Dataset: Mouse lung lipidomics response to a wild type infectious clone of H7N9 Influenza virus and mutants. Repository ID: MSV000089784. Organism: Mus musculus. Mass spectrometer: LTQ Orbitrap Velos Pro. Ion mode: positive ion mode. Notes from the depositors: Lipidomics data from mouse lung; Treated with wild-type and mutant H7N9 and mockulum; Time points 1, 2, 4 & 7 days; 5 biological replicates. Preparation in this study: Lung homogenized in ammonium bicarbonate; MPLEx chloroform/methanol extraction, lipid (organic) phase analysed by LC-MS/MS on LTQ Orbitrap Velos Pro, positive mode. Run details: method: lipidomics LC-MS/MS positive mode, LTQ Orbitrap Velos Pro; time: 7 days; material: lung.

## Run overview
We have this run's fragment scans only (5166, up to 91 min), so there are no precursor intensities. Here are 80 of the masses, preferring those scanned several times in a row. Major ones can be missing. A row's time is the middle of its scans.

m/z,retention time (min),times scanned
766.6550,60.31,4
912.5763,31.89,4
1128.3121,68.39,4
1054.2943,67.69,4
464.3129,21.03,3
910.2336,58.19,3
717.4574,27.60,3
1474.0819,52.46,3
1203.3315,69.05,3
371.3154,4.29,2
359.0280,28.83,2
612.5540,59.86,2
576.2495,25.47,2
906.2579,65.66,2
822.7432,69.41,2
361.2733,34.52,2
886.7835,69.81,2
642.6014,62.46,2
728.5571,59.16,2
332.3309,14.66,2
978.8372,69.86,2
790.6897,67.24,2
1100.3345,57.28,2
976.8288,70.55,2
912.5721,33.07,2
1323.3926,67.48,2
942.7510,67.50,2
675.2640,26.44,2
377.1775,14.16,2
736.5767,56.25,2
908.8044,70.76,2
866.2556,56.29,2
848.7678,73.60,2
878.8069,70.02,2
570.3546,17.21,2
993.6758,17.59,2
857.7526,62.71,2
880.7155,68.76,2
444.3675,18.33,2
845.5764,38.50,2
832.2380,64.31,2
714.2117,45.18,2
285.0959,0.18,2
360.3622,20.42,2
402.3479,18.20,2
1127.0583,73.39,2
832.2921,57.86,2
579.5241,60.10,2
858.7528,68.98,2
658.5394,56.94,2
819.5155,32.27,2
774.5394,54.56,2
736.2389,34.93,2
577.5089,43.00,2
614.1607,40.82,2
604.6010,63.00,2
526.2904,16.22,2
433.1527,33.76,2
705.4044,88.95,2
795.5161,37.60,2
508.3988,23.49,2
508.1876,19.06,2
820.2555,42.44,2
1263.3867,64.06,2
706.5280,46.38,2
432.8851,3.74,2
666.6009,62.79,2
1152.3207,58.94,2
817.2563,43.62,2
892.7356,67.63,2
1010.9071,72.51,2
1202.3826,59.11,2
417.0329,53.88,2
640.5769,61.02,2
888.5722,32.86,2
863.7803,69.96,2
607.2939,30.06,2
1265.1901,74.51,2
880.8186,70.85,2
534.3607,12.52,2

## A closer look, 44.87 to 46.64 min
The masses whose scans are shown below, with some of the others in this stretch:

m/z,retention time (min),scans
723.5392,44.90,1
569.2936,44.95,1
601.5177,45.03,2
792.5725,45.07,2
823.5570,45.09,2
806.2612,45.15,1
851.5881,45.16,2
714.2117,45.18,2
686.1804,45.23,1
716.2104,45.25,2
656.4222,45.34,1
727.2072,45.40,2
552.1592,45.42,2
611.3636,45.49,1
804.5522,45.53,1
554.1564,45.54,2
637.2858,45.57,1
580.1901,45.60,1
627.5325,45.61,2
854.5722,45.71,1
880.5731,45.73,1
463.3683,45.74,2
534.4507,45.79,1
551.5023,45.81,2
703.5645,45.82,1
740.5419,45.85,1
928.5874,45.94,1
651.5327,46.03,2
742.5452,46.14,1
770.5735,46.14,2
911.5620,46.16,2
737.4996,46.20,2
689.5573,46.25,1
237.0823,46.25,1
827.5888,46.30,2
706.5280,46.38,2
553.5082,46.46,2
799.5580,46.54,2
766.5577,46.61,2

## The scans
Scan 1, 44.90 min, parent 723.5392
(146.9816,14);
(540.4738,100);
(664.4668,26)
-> [M+Na]+ of SM 34:2;O2, C39H77N2O6P.
Fragment ions:
m/z 146.9816 C2H5NaO4P+
m/z 540.4738 C34H63NNaO2+ (C5H14NO4P lost)
m/z 664.4668 C36H68NNaO6P+ (C3H9N lost)

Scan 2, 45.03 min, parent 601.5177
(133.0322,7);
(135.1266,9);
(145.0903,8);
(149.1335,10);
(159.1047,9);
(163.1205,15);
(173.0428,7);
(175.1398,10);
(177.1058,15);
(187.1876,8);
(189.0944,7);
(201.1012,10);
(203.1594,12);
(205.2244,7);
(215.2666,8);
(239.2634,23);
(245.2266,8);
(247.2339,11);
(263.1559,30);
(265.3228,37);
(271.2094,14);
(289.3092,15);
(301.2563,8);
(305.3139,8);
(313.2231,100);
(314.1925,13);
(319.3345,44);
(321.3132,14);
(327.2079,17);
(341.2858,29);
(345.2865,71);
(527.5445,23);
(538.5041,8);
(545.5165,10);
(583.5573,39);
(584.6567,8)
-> The ion is C39H69O4+. This scan alone may not settle the call.

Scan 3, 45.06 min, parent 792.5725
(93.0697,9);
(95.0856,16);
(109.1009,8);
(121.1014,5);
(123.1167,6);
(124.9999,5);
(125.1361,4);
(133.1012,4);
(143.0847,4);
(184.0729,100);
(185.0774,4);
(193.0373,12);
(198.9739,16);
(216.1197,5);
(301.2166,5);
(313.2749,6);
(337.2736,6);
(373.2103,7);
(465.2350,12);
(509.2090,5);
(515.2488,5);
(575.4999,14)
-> Likely the lipid PS 36:0 (C42H82NO10P, [M+H]+).
Fragment ions:
m/z 93.0697 C7H9+
m/z 95.0856 C7H11+
m/z 109.1009 C8H13+
m/z 121.1014 C9H13+
m/z 123.1167 C9H15+
m/z 124.9999 C2H6O4P+
m/z 133.1012 C10H13+
m/z 143.0847 C11H11+
m/z 184.0729 C5H15NO4P+
m/z 193.0373 C9H7NO4+•
m/z 301.2166 C20H29O2+
m/z 313.2749 C19H37O3+
m/z 337.2736 C21H37O3+

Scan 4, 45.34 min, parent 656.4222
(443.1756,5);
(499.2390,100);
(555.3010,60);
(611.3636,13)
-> Losses from the precursor: C2H7N to 611.3636. Tentative formulas, best first: C31H62NO13+ 0.23.

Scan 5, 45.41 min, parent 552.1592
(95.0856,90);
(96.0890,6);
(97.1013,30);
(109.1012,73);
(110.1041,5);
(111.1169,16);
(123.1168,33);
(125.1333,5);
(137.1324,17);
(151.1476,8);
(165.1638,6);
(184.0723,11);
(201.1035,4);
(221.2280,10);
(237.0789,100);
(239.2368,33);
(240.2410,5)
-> Tentative formulas, best first: C29H31NO6PS+ 0.76; C20H31N3O13P+ 0.13. Top candidate: [M+H]+ of C29H30NO6PS. Assuming C29H31NO6PS+: peaks explained: 184.0723 C5H15NO4P+, 165.1638 C12H21+, 151.1476 C11H19+, 137.1324 C10H17+, 125.1333 C9H17+, 123.1168 C9H15+, 111.1169 C8H15+, 109.1012 C8H13+, 97.1013 C7H13+, 95.0856 C7H11+.

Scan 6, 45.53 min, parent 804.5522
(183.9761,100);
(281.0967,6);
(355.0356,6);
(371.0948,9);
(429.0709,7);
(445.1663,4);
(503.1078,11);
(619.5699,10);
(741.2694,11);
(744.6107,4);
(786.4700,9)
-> Best ion formula, uncertain: C46H79NO8P+.
Fragment ions:
m/z 281.0967 C21H13O+

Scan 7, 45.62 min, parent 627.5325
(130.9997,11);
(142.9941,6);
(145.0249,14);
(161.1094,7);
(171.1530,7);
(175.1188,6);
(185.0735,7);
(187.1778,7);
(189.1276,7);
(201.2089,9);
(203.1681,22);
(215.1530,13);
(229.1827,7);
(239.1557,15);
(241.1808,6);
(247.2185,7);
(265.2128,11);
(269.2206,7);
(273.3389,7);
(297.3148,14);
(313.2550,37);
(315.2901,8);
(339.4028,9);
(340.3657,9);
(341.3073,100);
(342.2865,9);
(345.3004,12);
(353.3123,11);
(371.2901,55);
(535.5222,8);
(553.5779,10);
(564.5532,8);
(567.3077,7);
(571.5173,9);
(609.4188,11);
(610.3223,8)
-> The ion is C41H71O4+. This scan alone may not settle the call.

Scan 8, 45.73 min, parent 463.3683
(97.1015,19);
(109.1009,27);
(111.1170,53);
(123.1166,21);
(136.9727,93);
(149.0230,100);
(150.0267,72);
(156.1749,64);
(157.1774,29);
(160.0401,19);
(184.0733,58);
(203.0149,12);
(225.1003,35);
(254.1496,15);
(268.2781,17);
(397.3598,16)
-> Low-mass fragments fit 156.1749 C10H22N+, 123.1166 C9H15+, 111.1170 C8H15+, 109.1009 C8H13+, 97.1015 C7H13+.

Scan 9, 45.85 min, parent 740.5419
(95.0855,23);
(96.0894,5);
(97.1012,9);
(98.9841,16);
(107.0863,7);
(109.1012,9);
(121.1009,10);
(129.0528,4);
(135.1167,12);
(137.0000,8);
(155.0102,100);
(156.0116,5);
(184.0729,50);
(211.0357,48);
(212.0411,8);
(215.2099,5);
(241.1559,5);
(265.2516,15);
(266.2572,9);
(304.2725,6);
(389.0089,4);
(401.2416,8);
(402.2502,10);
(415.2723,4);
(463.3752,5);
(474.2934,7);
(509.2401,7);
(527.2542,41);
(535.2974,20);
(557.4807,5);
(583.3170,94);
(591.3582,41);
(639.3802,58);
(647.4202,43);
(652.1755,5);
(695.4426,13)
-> Low-mass fragments fit 135.1167 C10H15+, 121.1009 C9H13+, 109.1012 C8H13+, 97.1012 C7H13+, 95.0855 C7H11+.

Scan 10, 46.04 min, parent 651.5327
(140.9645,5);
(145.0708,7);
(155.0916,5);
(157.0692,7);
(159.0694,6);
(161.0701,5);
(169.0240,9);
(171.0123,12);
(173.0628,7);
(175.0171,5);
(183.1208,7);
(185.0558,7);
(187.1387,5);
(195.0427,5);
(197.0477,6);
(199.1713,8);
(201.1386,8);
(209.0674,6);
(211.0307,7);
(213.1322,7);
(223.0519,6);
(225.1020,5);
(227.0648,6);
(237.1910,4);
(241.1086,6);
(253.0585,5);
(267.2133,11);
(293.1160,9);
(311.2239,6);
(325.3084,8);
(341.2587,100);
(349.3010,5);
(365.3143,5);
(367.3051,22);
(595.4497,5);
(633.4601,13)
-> The ion is C43H71O4+. This scan alone may not settle the call. Some main peaks are unassigned, so the spectrum may be mixed.

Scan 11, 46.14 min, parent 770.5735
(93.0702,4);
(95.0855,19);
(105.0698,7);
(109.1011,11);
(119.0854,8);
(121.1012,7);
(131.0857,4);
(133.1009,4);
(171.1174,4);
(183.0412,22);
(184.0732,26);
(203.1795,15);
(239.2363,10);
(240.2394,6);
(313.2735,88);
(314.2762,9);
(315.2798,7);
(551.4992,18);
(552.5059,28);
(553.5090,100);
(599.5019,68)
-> Low-mass fragments fit 121.1012 C9H13+, 119.0854 C9H11+, 109.1011 C8H13+, 105.0698 C8H9+, 95.0855 C7H11+.

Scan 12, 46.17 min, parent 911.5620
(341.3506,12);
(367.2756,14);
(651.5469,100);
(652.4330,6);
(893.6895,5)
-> C49H84O13P+; most likely C49H83O13P as [M+H]+. No structure assigned. Likely class: Glycerophospholipids. This scan alone may not settle the call.

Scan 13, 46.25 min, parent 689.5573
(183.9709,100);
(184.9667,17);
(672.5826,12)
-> Likely inorganic or metal-containing ion.

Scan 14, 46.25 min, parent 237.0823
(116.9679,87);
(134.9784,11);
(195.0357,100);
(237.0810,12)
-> Likely inorganic or metal-containing ion.

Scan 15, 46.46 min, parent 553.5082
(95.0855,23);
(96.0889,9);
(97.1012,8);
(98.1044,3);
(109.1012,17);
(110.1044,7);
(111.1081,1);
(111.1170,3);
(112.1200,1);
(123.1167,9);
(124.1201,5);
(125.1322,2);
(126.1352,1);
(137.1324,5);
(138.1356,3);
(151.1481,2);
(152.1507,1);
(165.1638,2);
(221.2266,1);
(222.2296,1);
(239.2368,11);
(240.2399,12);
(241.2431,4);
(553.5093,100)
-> Low-mass fragments fit 165.1638 C12H21+, 151.1481 C11H19+, 137.1324 C10H17+, 125.1322 C9H17+, 123.1167 C9H15+, 111.1170 C8H15+, 109.1012 C8H13+, 97.1012 C7H13+, 95.0855 C7H11+.

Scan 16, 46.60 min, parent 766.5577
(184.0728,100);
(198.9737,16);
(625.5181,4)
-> Best ion formula, uncertain: C40H81NO10P+. This scan alone may not settle the call.
Fragment ions:
m/z 184.0728 C5H15NO4P+
m/z 625.5181 C34H74O7P+ (C6H7NO3 lost)

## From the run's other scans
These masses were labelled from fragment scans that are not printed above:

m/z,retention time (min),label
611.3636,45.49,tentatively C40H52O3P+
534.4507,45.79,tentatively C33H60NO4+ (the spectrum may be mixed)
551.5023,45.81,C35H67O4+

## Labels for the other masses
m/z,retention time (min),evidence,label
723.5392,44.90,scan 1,"SM 34:2;O2, C39H77N2O6P [M+Na]+"
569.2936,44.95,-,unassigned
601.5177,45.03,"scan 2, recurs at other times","probably C39H69O4+ (perhaps background, or a peak's tail)"
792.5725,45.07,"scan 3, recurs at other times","likely PS 36:0, C42H82NO10P [M+H]+ (perhaps background, or a peak's tail)"
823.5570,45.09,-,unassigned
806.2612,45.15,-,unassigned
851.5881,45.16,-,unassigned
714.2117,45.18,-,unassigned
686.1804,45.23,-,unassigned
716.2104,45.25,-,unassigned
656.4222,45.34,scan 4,unassigned
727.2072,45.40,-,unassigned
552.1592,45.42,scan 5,unassigned
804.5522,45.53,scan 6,tentatively C46H79NO8P+
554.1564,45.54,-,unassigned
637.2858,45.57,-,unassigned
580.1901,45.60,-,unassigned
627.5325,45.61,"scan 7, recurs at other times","probably C41H71O4+ (perhaps background, or a peak's tail)"
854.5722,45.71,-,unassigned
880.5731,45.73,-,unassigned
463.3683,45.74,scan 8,unassigned
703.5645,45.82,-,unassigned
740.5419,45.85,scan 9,unassigned
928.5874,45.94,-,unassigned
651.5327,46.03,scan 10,probably C43H71O4+ (the spectrum may be mixed)
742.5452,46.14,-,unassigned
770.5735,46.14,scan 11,unassigned
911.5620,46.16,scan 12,probably C49H83O13P [M+H]+
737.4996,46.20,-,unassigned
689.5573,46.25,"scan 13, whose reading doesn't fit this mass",unassigned
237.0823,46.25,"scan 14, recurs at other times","probably an inorganic or metal-containing ion (perhaps background, or a peak's tail)"
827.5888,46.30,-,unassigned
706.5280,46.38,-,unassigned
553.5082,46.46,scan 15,unassigned
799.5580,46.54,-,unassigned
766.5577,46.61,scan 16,tentatively C40H81NO10P+